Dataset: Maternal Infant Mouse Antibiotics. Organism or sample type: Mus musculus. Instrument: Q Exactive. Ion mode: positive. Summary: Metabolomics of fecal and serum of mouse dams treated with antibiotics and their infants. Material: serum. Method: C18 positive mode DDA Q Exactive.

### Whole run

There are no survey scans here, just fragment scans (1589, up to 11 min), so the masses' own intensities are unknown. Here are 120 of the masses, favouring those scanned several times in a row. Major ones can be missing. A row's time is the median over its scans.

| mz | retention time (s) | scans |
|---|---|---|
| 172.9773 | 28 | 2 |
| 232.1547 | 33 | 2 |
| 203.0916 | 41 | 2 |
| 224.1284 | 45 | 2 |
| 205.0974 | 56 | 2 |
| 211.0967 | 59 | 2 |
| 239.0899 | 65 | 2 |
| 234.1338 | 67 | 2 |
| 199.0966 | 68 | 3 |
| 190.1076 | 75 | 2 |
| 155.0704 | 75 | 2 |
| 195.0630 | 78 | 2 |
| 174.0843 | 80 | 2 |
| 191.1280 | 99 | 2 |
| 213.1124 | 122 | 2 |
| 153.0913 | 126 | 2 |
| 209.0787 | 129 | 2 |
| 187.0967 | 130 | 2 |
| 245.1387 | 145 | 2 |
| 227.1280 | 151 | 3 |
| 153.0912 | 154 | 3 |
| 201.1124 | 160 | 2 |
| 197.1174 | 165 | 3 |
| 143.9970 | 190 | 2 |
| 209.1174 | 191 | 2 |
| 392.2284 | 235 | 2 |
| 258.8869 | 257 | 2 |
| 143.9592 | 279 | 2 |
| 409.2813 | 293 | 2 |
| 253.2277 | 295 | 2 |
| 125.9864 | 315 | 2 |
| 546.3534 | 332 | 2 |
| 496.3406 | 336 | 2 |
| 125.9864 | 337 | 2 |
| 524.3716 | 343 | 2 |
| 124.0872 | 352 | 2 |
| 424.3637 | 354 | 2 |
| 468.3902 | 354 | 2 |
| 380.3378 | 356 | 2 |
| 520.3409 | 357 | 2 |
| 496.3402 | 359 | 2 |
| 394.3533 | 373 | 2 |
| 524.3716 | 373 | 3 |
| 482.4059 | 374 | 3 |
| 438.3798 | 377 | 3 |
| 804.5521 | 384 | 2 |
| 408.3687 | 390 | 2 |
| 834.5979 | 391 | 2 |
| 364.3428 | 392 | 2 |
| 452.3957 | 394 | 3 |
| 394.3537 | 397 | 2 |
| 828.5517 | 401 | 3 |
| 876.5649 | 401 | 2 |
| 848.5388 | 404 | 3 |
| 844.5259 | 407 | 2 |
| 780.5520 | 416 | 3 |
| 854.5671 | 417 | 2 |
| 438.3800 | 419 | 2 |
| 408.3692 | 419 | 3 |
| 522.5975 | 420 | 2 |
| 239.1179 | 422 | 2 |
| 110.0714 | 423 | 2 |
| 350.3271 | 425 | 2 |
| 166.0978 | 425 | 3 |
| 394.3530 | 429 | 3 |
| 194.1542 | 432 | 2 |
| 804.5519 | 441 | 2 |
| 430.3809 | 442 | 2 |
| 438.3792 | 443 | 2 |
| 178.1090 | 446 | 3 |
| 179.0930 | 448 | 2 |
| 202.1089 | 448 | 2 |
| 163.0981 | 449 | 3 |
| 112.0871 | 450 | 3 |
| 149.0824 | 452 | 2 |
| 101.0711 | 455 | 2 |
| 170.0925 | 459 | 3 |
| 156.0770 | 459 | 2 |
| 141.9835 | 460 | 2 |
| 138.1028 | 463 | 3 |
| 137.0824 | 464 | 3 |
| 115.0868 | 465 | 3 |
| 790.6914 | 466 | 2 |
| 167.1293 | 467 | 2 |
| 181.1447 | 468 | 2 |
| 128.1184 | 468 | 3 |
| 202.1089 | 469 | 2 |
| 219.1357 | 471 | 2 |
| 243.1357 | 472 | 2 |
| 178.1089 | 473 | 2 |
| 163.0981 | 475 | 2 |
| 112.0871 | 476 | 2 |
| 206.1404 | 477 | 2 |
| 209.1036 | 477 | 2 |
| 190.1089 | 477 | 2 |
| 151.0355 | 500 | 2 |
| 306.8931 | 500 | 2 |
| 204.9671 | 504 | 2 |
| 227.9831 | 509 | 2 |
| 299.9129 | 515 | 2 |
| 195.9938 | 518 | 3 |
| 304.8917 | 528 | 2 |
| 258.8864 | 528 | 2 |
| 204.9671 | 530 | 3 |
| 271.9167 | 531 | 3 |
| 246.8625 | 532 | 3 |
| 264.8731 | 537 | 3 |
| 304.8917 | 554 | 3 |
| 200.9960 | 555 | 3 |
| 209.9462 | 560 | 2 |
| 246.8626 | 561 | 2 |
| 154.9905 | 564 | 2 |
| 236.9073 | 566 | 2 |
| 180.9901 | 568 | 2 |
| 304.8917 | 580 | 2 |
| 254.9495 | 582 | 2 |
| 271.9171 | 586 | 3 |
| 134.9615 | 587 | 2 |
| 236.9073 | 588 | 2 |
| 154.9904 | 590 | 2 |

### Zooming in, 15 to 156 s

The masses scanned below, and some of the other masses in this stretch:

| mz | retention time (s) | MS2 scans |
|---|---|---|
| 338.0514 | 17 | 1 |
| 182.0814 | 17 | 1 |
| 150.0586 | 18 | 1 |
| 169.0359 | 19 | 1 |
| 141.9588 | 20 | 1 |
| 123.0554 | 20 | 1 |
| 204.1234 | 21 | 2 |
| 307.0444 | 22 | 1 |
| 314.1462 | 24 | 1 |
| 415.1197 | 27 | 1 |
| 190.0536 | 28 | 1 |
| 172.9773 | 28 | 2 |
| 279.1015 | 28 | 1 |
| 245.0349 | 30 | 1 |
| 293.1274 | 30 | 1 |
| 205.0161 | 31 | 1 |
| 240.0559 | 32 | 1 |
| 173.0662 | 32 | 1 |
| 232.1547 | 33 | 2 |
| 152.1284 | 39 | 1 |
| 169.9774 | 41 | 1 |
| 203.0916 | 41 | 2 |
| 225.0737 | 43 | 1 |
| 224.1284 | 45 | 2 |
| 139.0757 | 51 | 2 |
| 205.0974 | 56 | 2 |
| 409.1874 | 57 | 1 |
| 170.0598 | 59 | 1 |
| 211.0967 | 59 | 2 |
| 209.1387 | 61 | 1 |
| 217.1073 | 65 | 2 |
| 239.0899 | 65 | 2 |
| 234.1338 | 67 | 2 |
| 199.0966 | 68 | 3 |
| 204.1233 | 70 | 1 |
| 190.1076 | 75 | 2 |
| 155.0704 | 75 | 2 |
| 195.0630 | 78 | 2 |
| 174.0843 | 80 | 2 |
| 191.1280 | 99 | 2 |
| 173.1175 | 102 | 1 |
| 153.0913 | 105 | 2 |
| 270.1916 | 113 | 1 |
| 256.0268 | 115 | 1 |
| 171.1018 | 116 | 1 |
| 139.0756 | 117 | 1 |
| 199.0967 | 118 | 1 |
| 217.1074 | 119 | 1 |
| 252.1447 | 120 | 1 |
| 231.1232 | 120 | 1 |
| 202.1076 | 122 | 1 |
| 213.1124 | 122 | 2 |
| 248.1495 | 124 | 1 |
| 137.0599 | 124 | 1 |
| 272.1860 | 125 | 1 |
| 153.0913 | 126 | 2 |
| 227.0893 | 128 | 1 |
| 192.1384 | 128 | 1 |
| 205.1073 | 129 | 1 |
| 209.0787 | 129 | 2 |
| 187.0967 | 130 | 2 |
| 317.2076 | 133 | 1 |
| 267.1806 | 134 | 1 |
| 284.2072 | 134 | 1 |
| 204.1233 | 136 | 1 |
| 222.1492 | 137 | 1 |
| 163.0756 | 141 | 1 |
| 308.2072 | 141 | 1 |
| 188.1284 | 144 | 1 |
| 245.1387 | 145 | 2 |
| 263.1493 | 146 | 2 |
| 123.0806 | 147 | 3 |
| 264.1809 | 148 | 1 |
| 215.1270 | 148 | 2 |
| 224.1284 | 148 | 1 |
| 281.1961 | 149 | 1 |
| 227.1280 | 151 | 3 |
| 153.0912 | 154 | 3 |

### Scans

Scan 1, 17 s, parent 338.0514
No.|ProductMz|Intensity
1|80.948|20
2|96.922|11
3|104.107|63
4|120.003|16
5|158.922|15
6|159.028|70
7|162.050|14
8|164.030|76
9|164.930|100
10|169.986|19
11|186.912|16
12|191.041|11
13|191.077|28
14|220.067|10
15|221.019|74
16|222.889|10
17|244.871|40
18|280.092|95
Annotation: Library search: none. Formula: undetermined. Small ions: 104.107 C5H14NO+. Commonly read as 104.107 (choline), though other structures fit.

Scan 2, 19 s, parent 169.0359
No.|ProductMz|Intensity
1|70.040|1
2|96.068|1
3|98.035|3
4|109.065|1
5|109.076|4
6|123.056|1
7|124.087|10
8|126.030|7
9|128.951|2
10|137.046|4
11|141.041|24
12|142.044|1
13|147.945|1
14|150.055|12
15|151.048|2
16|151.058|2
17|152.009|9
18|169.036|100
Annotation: [M+H]+ of C5H4N4O3; best candidate, uncertain: Uric acid, O=c1[nH]c(=O)c2[nH]c(O)nc2[nH]1. Confidence 0.58.
Possible structures for C5H4N4O3 [M+H]+ (probability):
- Uric acid, O=c1[nH]c(=O)c2[nH]c(O)nc2[nH]1 0.58
- 2,4-dihydro-1H-pyrazolo[4,3-d]pyrimidine-3,5,7-trione, O=c1[nH]c(=O)c2[nH][nH]c(=O)c2[nH]1 0.12
- 3-hydroxy-7,9-dihydropurine-2,8-dione, O=c1[nH]c2cnc(=O)n(O)c2[nH]1 0.04
- (2,4,6-trioxo-1,3-diazinan-5-yl)cyanamide, N#CNC1C(=O)NC(=O)NC1=O 0.03
- something else 0.23
Peaks:
- 169.036: C5H5N4O3+ precursor
- 141.041: C4H5N4O2+ loss of CO
- 126.030: C4H4N3O2+ loss of HNCO
- 98.035: C3H4N3O+ loss of C2HNO2

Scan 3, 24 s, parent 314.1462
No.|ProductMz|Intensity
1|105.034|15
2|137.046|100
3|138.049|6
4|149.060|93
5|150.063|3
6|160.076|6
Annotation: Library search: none. Candidate ion formulas, none certain: C12H20N5O5+, score 0.74. If right, neutral C12H19N5O5, [M+H]+. Assuming C12H20N5O5+: assigned product ions: 160.076 C10H10NO+, 149.060 C9H9O2+, 137.046 C5H5N4O+, 105.034 C7H5O+.

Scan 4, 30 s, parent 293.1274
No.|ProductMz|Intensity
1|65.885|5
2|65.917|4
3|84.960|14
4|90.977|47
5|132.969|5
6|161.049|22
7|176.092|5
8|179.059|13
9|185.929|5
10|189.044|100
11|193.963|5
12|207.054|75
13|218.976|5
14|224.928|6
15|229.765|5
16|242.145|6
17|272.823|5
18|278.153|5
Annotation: Probably not a sample metabolite as such: calcium adduct ion, CaC11H25O6+. Confidence 0.77.

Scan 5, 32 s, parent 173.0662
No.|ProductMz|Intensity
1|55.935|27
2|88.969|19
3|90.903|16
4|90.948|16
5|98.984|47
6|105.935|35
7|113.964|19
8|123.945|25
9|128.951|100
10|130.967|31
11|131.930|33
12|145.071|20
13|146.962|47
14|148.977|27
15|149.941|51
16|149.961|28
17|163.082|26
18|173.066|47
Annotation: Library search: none. Formula: undetermined. Mass differences fit CO to 145.071.

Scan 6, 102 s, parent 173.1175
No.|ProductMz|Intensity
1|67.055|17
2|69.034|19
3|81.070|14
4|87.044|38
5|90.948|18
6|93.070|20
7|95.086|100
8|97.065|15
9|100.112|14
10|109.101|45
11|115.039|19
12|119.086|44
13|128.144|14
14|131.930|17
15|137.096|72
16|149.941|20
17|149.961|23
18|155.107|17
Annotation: The ion is C9H17O3+. Confidence 1.00.
Peaks:
- 155.107: C9H15O2+ loss of H2O
- 137.096: C9H13O+ loss of 2 H2O
- 119.086: C9H11+ loss of 3 H2O
- 115.039: C5H7O3+ loss of C4H10
- 109.101: C8H13+ loss of CH2O2 + H2O
- 97.065: C6H9O+ loss of C3H8O2
- 95.086: C7H11+ loss of C2H6O3
- 93.070: C7H9+
- 87.044: C4H7O2+ loss of C5H10O
- 81.070: C6H9+ loss of C3H8O3
- 69.034: C4H5O+ loss of C5H12O2
- 67.055: C5H7+ loss of C4H10O3

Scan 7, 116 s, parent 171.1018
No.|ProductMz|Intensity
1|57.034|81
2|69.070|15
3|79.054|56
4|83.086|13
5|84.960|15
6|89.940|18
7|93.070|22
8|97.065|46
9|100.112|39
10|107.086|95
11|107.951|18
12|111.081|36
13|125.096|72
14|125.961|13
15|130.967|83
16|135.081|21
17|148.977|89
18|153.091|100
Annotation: Likely formula C9H14O3 ([M+H]+, ion C9H15O3+). Confidence 0.97.
Peaks:
- 153.091: C9H13O2+ loss of H2O
- 135.081: C9H11O+ loss of 2 H2O
- 125.096: C8H13O+ loss of CH2O2
- 111.081: C7H11O+ loss of C2H4O2
- 107.086: C8H11+ loss of CH2O2 + H2O
- 97.065: C6H9O+ loss of C3H6O2
- 93.070: C7H9+ loss of C2H6O3
- 83.086: C6H11+ loss of C3H4O3
- 79.054: C6H7+ loss of C3H8O3
- 69.070: C5H9+ loss of C4H6O3
- 57.034: C3H5O+ loss of C6H10O2

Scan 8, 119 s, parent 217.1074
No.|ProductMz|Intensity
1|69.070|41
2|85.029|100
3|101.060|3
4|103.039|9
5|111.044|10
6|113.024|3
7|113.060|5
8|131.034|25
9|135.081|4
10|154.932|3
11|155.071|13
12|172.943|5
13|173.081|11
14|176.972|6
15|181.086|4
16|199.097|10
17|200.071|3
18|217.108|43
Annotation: The ion is C10H17O5+. Confidence 0.99.
Peaks:
- 217.108: C10H17O5+ precursor
- 199.097: C10H15O4+ loss of H2O
- 173.081: C8H13O4+ loss of C2H4O
- 155.071: C8H11O3+ loss of C2H6O2
- 131.034: C5H7O4+ loss of C5H10O
- 113.060: C6H9O2+ loss of C4H8O3
- 111.044: C6H7O2+ loss of C4H10O3
- 103.039: C4H7O3+ loss of C6H10O2
- 85.029: C4H5O2+ loss of C6H12O3
- 69.070: C5H9+ loss of C5H8O5

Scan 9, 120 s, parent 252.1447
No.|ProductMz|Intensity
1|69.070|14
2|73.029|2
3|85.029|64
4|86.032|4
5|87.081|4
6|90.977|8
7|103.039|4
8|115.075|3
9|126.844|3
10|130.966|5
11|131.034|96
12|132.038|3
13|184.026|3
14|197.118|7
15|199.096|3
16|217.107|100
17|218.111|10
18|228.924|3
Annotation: Likely formula C10H18O6 ([M+NH4]+, ion C10H22NO6+). Confidence 0.99.
Peaks:
- 217.107: C10H17O5+ loss of H2O + NH3
- 131.034: C5H7O4+
- 103.039: C4H7O3+ loss of C6H15NO3
- 85.029: C4H5O2+
- 69.070: C5H9+ loss of C5H13NO6

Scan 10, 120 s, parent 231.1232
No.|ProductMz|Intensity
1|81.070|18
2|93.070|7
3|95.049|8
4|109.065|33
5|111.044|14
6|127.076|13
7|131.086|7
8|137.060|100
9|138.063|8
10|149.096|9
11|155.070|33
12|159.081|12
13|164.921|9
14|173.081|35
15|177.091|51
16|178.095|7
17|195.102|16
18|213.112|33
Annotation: Likely formula C11H18O5 ([M+H]+, ion C11H19O5+). Confidence 0.86.
Peaks:
- 213.112: C11H17O4+ loss of H2O
- 195.102: C11H15O3+ loss of 2 H2O
- 177.091: C11H13O2+ loss of 3 H2O
- 173.081: C8H13O4+ loss of C3H6O
- 159.081: C11H11O+
- 155.070: C8H11O3+ loss of C3H8O2
- 149.096: C10H13O+
- 137.060: C8H9O2+
- 131.086: C10H11+
- 127.076: C7H11O2+ loss of C4H8O3
- 111.044: C6H7O2+ loss of C5H12O3
- 109.065: C7H9O+ loss of C4H10O4
- 95.049: C6H7O+ loss of C5H12O4
- 93.070: C7H9+ loss of C4H10O5
- 81.070: C6H9+ loss of C5H10O5

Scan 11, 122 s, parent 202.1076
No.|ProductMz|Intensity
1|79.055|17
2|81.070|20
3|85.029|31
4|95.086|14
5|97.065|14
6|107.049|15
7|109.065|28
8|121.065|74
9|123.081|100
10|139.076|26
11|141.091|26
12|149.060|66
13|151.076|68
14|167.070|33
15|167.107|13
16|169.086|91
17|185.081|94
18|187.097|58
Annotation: The ion is C9H16NO4+. Confidence 0.99.
Peaks:
- 185.081: C9H13O4+ loss of NH3
- 167.070: C9H11O3+ loss of H2O + NH3
- 149.060: C9H9O2+ loss of 2 H2O + NH3
- 141.091: C8H13O2+ loss of CH3NO2
- 139.076: C8H11O2+ loss of CH5NO2
- 123.081: C8H11O+ loss of CH5NO3
- 121.065: C8H9O+
- 109.065: C7H9O+ loss of C2H7NO3
- 107.049: C7H7O+
- 97.065: C6H9O+ loss of C3H7NO3
- 95.086: C7H11+ loss of C2H5NO4
- 85.029: C4H5O2+ loss of C5H11NO2
- 81.070: C6H9+ loss of C3H7NO4
- 79.055: C6H7+ loss of C3H9NO4

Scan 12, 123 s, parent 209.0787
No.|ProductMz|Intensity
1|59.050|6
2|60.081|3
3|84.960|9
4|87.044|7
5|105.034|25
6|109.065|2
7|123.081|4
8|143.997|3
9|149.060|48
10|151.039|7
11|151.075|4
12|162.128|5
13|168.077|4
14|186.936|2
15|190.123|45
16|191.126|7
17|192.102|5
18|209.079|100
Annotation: Likely formula C9H14O4 ([M+Na]+, ion C9H14NaO4+). Another ion of the same compound would help confirm this. Confidence 0.91.
Peaks:
- 209.079: C9H14NaO4+ precursor
- 151.075: C9H11O2+
- 149.060: C9H9O2+
- 123.081: C8H11O+ loss of CH3NaO3
- 109.065: C7H9O+ loss of C2H5NaO3
- 105.034: C7H5O+
- 87.044: C4H7O2+ loss of C5H7NaO2
- 59.050: C3H7O+ loss of C6H7NaO3

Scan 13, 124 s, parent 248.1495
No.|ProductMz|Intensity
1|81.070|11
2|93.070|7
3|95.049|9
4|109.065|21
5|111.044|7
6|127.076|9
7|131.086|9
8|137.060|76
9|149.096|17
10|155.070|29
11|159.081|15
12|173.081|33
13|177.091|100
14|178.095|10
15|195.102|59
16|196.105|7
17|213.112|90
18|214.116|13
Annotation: Appears at about the same time as scan 10, and the two masses fit one molecule, C11H18O5, as [M+H]+ there and [M+NH4]+ here. The ion is then C11H22NO5+.
Peaks:
- 213.112: C11H17O4+ loss of H2O + NH3
- 195.102: C11H15O3+ loss of 2 H2O + NH3
- 177.091: C11H13O2+
- 173.081: C8H13O4+ loss of C3H9NO
- 159.081: C11H11O+
- 155.070: C8H11O3+
- 149.096: C10H13O+
- 137.060: C8H9O2+
- 131.086: C10H11+
- 127.076: C7H11O2+ loss of C4H11NO3
- 111.044: C6H7O2+
- 109.065: C7H9O+
- 95.049: C6H7O+
- 93.070: C7H9+
- 81.070: C6H9+ loss of C5H13NO5

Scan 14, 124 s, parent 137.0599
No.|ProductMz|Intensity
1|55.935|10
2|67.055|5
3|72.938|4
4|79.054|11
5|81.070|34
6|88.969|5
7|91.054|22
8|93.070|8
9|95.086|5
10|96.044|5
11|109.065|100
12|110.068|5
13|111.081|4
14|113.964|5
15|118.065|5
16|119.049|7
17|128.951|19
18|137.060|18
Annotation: The ion is C8H9O2+. Confidence 1.00.
Peaks:
- 137.060: C8H9O2+ precursor
- 119.049: C8H7O+ loss of H2O
- 109.065: C7H9O+ loss of CO
- 93.070: C7H9+ loss of CO2
- 91.054: C7H7+ loss of CH2O2
- 81.070: C6H9+ loss of C2O2
- 79.054: C6H7+ loss of C2H2O2
- 67.055: C5H7+ loss of C3H2O2

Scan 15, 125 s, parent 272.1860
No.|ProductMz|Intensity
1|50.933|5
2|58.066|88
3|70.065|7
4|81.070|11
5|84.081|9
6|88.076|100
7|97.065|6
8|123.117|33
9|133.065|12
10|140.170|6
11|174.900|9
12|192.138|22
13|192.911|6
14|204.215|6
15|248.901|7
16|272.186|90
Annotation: Likely formula C14H25NO4 ([M+H]+, ion C14H26NO4+). Confidence 0.93.
Possible structures for C14H25NO4 [M+H]+ (probability):
- CC1(C)CC(OC(=O)CCCC(=O)O)CC(C)(C)N1 0.33
- COC(=O)CCC(=O)OC1CC(C)(C)NC(C)(C)C1 0.23
- CC(CC(=O)OC1CC(C)(C)NC(C)(C)C1)C(=O)O 0.05
- something else 0.39
Peaks:
- 272.186: C14H26NO4+ precursor
- 192.138: C12H18NO+
- 133.065: C9H9O+
- 123.117: C9H15+ loss of C5H11NO4
- 97.065: C6H9O+ loss of C8H17NO3
- 88.076: C4H10NO+ loss of C10H16O3
- 84.081: C5H10N+ loss of C9H16O4
- 81.070: C6H9+ loss of C8H17NO4
- 70.065: C4H8N+
- 58.066: C3H8N+

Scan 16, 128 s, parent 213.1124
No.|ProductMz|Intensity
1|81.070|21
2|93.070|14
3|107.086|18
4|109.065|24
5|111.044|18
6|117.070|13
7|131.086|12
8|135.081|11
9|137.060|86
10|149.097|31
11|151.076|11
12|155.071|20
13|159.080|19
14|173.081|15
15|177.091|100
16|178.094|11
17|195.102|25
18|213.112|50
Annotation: Appears at about the same time as scan 10, and together they fit one molecule, C11H18O5, as [M+H]+ there and [M+H-H2O]+ here. So this ion is probably C11H17O4+.
Peaks:
- 213.112: C11H17O4+ precursor
- 195.102: C11H15O3+ loss of H2O
- 177.091: C11H13O2+ loss of 2 H2O
- 173.081: C8H13O4+ loss of C3H4
- 159.080: C11H11O+ loss of 3 H2O
- 155.071: C8H11O3+ loss of C3H6O
- 151.076: C9H11O2+ loss of C2H6O2
- 149.097: C10H13O+ loss of CH2O2 + H2O
- 137.060: C8H9O2+ loss of C3H8O2
- 135.081: C9H11O+ loss of C2H6O3
- 131.086: C10H11+
- 117.070: C9H9+
- 111.044: C6H7O2+ loss of C5H10O2
- 109.065: C7H9O+ loss of C4H8O3
- 107.086: C8H11+ loss of C3H6O4
- 93.070: C7H9+ loss of C4H8O4
- 81.070: C6H9+ loss of C5H8O4

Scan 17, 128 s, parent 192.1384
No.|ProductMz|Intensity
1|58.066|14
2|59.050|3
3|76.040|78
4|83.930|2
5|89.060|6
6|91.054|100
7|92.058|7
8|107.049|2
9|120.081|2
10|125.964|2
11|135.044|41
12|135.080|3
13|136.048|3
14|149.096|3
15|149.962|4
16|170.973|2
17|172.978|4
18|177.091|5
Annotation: Ion formula probably C12H18NO+. Possibly formed in the source. Some main peaks are unassigned, so the spectrum may be mixed.

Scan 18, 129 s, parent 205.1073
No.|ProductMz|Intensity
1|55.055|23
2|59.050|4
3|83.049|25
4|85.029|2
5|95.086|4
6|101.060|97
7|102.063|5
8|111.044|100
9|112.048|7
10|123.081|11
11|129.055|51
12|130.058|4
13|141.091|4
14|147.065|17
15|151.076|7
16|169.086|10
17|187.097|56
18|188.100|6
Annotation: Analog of adipic acid (O=C(O)CCCCC(=O)O); mass difference +58.0419, +C3H6O. 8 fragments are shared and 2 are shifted. Formula C9H16O5, [M+H]+. The formula is firmer than the structure.
Peaks:
- 187.097: C9H15O4+ loss of H2O
- 169.086: C9H13O3+ loss of 2 H2O
- 147.065: C6H11O4+ loss of C3H6O
- 141.091: C8H13O2+ loss of CH2O2 + H2O
- 129.055: C6H9O3+ loss of C3H8O2
- 111.044: C6H7O2+
- 101.060: C5H9O2+ loss of C4H8O3
- 85.029: C4H5O2+ loss of C5H12O3
- 83.049: C5H7O+ loss of C4H10O4
- 59.050: C3H7O+ loss of C6H10O4
- 55.055: C4H7+ loss of C5H10O5

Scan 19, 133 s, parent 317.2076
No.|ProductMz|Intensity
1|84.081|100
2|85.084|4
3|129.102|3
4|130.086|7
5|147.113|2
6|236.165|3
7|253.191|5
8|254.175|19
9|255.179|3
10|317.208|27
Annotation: Likely formula C15H28N2O5 ([M+H]+, ion C15H29N2O5+). Confidence 0.99.
Possible structures for C15H28N2O5 [M+H]+ (probability):
- 9-[[(5S)-5-amino-5-carboxypentyl]amino]-9-oxononanoic acid, NC(CCCCNC(=O)CCCCCCCC(=O)O)C(=O)O 0.34
- 9-[[(1S)-5-amino-1-carboxypentyl]amino]-9-oxononanoic acid, NCCCCC(NC(=O)CCCCCCCC(=O)O)C(=O)O (in silico) 0.13
- something else 0.53
Peaks:
- 317.208: C15H29N2O5+ precursor
- 254.175: C14H24NO3+ loss of CH5NO2
- 253.191: C14H25N2O2+ loss of CH2O2 + H2O
- 130.086: C6H12NO2+ loss of C9H17NO3
- 84.081: C5H10N+

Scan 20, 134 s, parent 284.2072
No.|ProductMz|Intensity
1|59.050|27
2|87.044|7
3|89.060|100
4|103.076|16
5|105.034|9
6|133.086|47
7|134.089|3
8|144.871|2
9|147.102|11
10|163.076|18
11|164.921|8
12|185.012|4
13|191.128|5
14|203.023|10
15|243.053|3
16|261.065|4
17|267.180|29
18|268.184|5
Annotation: Likely formula C12H26O6 ([M+NH4]+, ion C12H30NO6+). Confidence 0.97. Class: Organooxygen compounds.
Possible structures for C12H26O6 [M+NH4]+ (probability):
- CC(CO)OCC(C)OCCOCCOCCO (in silico) 0.05
- CC(O)COC(C)COCCOCCOCCO (in silico) 0.05
- COCCOCCOCCOCCOC(C)CO 0.03
- something else 0.87
Peaks:
- 267.180: C12H27O6+ loss of NH3
- 191.128: C9H19O4+
- 147.102: C7H15O3+
- 133.086: C6H13O3+
- 105.034: C7H5O+
- 103.076: C5H11O2+
- 89.060: C4H9O2+
- 87.044: C4H7O2+
- 59.050: C3H7O+

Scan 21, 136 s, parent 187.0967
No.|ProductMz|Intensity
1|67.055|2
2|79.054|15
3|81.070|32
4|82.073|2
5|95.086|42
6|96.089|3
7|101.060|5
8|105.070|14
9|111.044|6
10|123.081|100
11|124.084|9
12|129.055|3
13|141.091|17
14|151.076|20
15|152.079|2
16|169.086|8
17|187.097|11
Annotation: This mass peaks at the same time as that of scan 12, and the two masses fit one molecule, C9H14O4, as [M+Na]+ there and [M+H]+ here. The ion is then C9H15O4+.
Peaks:
- 187.097: C9H15O4+ precursor
- 169.086: C9H13O3+ loss of H2O
- 151.076: C9H11O2+ loss of 2 H2O
- 141.091: C8H13O2+ loss of CH2O2
- 123.081: C8H11O+ loss of CH2O2 + H2O
- 111.044: C6H7O2+ loss of C3H8O2
- 105.070: C8H9+
- 101.060: C5H9O2+ loss of C4H6O2
- 95.086: C7H11+ loss of C2H4O4
- 81.070: C6H9+ loss of C3H6O4
- 79.054: C6H7+ loss of C3H8O4

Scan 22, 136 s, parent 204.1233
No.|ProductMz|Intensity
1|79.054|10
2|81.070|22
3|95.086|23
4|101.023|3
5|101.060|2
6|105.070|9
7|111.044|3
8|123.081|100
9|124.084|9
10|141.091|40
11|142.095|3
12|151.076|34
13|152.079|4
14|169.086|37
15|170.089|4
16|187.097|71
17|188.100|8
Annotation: The ion is C9H18NO4+. Confidence 1.00.
Peaks:
- 187.097: C9H15O4+ loss of NH3
- 169.086: C9H13O3+ loss of H2O + NH3
- 151.076: C9H11O2+ loss of 2 H2O + NH3
- 141.091: C8H13O2+ loss of CH5NO2
- 123.081: C8H11O+
- 105.070: C8H9+
- 95.086: C7H11+ loss of C2H7NO4
- 81.070: C6H9+ loss of C3H9NO4
- 79.054: C6H7+

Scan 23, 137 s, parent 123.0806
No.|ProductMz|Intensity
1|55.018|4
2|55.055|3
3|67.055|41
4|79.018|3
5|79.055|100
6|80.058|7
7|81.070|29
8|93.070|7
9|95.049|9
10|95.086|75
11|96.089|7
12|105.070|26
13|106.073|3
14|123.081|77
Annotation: The ion is C8H11O+. Confidence 1.00.
Peaks:
- 123.081: C8H11O+ precursor
- 105.070: C8H9+ loss of H2O
- 95.086: C7H11+ loss of CO
- 95.049: C6H7O+ loss of C2H4
- 93.070: C7H9+ loss of CH2O
- 81.070: C6H9+ loss of C2H2O
- 79.055: C6H7+ loss of C2H4O
- 67.055: C5H7+ loss of C3H4O

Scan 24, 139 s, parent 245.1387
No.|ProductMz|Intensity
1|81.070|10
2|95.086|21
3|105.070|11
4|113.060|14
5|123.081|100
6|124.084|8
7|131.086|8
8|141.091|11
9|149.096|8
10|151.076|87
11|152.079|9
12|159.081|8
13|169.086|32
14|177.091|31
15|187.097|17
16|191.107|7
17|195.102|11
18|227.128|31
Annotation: Likely formula C12H20O5 ([M+H]+, ion C12H21O5+). Confidence 0.70.
Peaks:
- 227.128: C12H19O4+ loss of H2O
- 195.102: C11H15O3+
- 191.107: C12H15O2+ loss of 3 H2O
- 187.097: C9H15O4+ loss of C3H6O
- 177.091: C11H13O2+
- 169.086: C9H13O3+ loss of C3H8O2
- 159.081: C11H11O+
- 151.076: C9H11O2+
- 149.096: C10H13O+
- 141.091: C8H13O2+ loss of C4H8O3
- 131.086: C10H11+
- 123.081: C8H11O+ loss of C4H10O4
- 113.060: C6H9O2+ loss of C6H12O3
- 105.070: C8H9+
- 95.086: C7H11+ loss of C5H10O5
- 81.070: C6H9+ loss of C6H12O5

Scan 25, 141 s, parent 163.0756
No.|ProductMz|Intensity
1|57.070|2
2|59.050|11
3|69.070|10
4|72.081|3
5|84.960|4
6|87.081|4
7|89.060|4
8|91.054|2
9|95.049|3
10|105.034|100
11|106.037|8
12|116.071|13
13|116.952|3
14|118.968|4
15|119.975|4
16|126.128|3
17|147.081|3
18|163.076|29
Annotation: The ion is C10H11O2+. Confidence 1.00.
Possible structures for C10H10O2 [M+H]+ (probability):
- Benzoylacetone, CC(=O)CC(=O)c1ccccc1 0.29
- Allyl benzoate, C=CCOC(=O)c1ccccc1 0.10
- something else 0.61
Peaks:
- 163.076: C10H11O2+ precursor
- 105.034: C7H5O+ loss of C3H6O
- 59.050: C3H7O+ loss of C7H4O

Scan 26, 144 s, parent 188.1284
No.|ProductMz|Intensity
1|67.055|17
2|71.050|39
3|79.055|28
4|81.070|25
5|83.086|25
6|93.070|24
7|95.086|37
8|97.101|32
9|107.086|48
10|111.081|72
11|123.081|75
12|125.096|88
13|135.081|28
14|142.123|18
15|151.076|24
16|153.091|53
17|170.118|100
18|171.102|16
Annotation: The ion is C9H18NO3+. Confidence 1.00.
Peaks:
- 171.102: C9H15O3+ loss of NH3
- 170.118: C9H16NO2+ loss of H2O
- 153.091: C9H13O2+ loss of H2O + NH3
- 135.081: C9H11O+ loss of 2 H2O + NH3
- 125.096: C8H13O+ loss of CH5NO2
- 123.081: C8H11O+
- 111.081: C7H11O+ loss of C2H7NO2
- 107.086: C8H11+
- 97.101: C7H13+ loss of C2H5NO3
- 95.086: C7H11+ loss of C2H7NO3
- 93.070: C7H9+
- 83.086: C6H11+ loss of C3H7NO3
- 81.070: C6H9+ loss of C3H9NO3
- 79.055: C6H7+
- 71.050: C4H7O+ loss of C5H11NO2
- 67.055: C5H7+ loss of C4H11NO3

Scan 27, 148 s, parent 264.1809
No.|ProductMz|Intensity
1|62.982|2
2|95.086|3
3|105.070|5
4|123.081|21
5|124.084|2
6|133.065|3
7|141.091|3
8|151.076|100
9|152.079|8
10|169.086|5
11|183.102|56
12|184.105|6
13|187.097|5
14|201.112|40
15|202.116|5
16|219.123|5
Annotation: Likely formula C12H22O5 ([M+NH4]+, ion C12H26NO5+). Confidence 0.99.
Peaks:
- 219.123: C10H19O5+ loss of C2H7N
- 201.112: C10H17O4+
- 187.097: C9H15O4+
- 183.102: C10H15O3+
- 169.086: C9H13O3+
- 151.076: C9H11O2+
- 123.081: C8H11O+
- 105.070: C8H9+

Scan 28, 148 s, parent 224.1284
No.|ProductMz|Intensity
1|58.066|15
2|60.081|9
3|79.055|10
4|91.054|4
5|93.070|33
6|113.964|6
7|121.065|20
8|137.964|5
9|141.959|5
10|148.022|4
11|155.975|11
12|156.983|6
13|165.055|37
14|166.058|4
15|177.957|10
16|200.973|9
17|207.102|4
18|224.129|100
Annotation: The ion is C12H18NO3+. Confidence 1.00.
Peaks:
- 224.129: C12H18NO3+ precursor
- 207.102: C12H15O3+ loss of NH3
- 165.055: C9H9O3+ loss of C3H9N
- 121.065: C8H9O+ loss of C4H9NO2
- 93.070: C7H9+ loss of C5H9NO3
- 91.054: C7H7+ loss of C5H11NO3
- 79.055: C6H7+ loss of C6H11NO3
- 60.081: C3H10N+ loss of C9H8O3
- 58.066: C3H8N+ loss of C9H10O3

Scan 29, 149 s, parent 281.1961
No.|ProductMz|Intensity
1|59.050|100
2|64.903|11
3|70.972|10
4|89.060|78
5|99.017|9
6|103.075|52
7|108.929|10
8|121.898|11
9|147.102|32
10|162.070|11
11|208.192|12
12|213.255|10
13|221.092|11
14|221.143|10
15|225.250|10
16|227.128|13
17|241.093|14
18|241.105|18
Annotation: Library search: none. Candidate ion formulas, none certain: C13H29O6+, score 0.60. If right, neutral C13H28O6, [M+H]+. Assuming C13H29O6+: peaks explained: 147.102 C7H15O3+, 103.075 C5H11O2+, 89.060 C4H9O2+, 59.050 C3H7O+.

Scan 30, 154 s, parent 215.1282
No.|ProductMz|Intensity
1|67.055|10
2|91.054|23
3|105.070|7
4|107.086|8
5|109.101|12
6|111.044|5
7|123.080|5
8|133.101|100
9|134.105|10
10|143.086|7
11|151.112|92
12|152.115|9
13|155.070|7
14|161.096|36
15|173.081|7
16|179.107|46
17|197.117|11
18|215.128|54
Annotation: Likely formula C11H18O4 ([M+H]+, ion C11H19O4+). Confidence 0.98.
Peaks:
- 215.128: C11H19O4+ precursor
- 197.117: C11H17O3+ loss of H2O
- 179.107: C11H15O2+ loss of 2 H2O
- 173.081: C8H13O4+ loss of C3H6
- 161.096: C11H13O+ loss of 3 H2O
- 155.070: C8H11O3+ loss of C3H8O
- 151.112: C10H15O+ loss of CH2O2 + H2O
- 143.086: C11H11+
- 133.101: C10H13+
- 123.080: C8H11O+ loss of C3H8O3
- 111.044: C6H7O2+ loss of C5H12O2
- 109.101: C8H13+ loss of C3H6O4
- 107.086: C8H11+ loss of C3H8O4
- 105.070: C8H9+
- 91.054: C7H7+
- 67.055: C5H7+ loss of C6H12O4

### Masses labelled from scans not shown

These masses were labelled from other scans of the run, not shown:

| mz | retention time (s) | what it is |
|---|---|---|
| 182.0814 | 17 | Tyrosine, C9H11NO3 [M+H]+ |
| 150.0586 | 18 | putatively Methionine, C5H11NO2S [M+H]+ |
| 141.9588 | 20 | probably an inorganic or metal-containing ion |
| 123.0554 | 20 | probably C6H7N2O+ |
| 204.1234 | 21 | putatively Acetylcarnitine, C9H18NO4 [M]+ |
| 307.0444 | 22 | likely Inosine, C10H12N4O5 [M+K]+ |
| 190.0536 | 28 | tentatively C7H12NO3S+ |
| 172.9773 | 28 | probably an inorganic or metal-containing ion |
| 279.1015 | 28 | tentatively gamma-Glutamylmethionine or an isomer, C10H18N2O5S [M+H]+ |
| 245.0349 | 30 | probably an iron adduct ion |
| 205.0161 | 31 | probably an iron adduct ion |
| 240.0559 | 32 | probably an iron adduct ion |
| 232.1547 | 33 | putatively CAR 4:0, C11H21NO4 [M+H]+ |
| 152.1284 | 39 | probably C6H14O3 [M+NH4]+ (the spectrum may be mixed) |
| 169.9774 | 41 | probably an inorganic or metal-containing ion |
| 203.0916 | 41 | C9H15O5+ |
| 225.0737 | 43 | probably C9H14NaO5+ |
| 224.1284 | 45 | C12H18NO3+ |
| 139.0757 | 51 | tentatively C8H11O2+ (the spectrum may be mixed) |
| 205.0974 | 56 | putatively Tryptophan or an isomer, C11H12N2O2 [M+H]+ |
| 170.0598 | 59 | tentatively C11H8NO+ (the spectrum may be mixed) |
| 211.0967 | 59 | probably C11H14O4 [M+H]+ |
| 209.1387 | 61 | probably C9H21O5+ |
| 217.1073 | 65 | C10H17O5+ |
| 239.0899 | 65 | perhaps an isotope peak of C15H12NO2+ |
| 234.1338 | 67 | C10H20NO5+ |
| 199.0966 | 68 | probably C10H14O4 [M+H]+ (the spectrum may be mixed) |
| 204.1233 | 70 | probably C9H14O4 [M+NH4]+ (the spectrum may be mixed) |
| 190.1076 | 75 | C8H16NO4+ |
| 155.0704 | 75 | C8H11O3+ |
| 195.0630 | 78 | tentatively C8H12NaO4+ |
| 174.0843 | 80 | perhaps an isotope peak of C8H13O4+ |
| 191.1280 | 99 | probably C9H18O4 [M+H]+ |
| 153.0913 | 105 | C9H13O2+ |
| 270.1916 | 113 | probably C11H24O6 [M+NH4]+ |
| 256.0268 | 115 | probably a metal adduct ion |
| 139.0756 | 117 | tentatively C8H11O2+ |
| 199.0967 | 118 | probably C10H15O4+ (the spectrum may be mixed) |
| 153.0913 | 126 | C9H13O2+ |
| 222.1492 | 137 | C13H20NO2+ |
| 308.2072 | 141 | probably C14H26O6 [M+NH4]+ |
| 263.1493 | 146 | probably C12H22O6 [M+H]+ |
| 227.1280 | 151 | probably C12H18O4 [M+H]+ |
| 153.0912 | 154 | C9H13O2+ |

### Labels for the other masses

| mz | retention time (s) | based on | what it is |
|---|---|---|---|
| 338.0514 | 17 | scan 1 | not assigned |
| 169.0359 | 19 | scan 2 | tentatively Uric acid, C5H4N4O3 [M+H]+ |
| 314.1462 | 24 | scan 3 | not assigned |
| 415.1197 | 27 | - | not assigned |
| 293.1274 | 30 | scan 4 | probably a calcium adduct ion |
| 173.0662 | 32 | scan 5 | not assigned |
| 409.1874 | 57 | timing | probably [2M+H]+ of the molecule that gives 205.0974 (putatively Tryptophan or an isomer) |
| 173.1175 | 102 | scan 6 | C9H17O3+ |
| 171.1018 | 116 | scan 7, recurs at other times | probably C9H14O3 [M+H]+ (perhaps background, or a peak's tail) |
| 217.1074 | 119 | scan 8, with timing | probably [M+H-H2O]+ of the molecule that gives 252.1447 (C10H18O6) |
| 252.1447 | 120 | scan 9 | probably C10H18O6 [M+NH4]+ |
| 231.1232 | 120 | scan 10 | probably C11H18O5 [M+H]+ |
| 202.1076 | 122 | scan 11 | C9H16NO4+ |
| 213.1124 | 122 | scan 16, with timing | probably [M+H-H2O]+ of the molecule that gives 231.1232 (C11H18O5) |
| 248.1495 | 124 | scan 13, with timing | probably [M+NH4]+ of the molecule that gives 231.1232 (C11H18O5) |
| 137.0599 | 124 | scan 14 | C8H9O2+ |
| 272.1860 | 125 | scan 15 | probably C14H25NO4 [M+H]+ |
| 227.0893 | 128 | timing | probably [M+Na]+ of the molecule that gives 205.1073 (C9H16O5) |
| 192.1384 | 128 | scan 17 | tentatively C12H18NO+ (the spectrum may be mixed) |
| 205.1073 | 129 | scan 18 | probably C9H16O5 [M+H]+ |
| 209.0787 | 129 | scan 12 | probably C9H14O4 [M+Na]+ |
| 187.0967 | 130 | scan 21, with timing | probably [M+H-H2O]+ of the molecule that gives 205.1073 (C9H16O5) |
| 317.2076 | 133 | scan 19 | probably C15H28N2O5 [M+H]+ |
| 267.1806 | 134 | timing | probably [M+H]+ of the molecule that gives 284.2072 (C12H26O6) |
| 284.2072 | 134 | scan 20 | probably C12H26O6 [M+NH4]+ |
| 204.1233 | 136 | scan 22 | C9H18NO4+ |
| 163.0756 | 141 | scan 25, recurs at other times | C10H11O2+ (perhaps background, or a peak's tail) |
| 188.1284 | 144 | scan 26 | C9H18NO3+ |
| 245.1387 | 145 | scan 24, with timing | probably [M+H-H2O]+ of the molecule that gives 263.1493 (C12H22O6) |
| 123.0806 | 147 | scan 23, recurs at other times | C8H11O+ (perhaps background, or a peak's tail) |
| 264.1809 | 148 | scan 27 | probably C12H22O5 [M+NH4]+ |
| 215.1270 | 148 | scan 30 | probably C11H18O4 [M+H]+ |
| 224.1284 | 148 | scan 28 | C12H18NO3+ |
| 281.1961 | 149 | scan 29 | not assigned |

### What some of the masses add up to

- At 56 s, 2 masses probably come from one molecule, putatively Tryptophan or an isomer (C11H12N2O2): 205.0974 [M+H]+ and 409.1874 [2M+H]+.
- At 120 s, 2 masses probably come from one molecule, C10H18O6: 252.1447 [M+NH4]+ and 217.1074 [M+H-H2O]+.
- At 120 s, 3 masses probably come from one molecule, C11H18O5: 231.1232 [M+H]+, 248.1495 [M+NH4]+ and 213.1124 [M+H-H2O]+.
- At 129 s, 3 masses probably come from one molecule, C9H16O5: 205.1073 [M+H]+, 227.0893 [M+Na]+ and 187.0967 [M+H-H2O]+.
- At 134 s, 2 masses probably come from one molecule, C12H26O6: 284.2072 [M+NH4]+ and 267.1806 [M+H]+.
- At 146 s, 2 masses probably come from one molecule, C12H22O6: 263.1493 [M+H]+ and 245.1387 [M+H-H2O]+.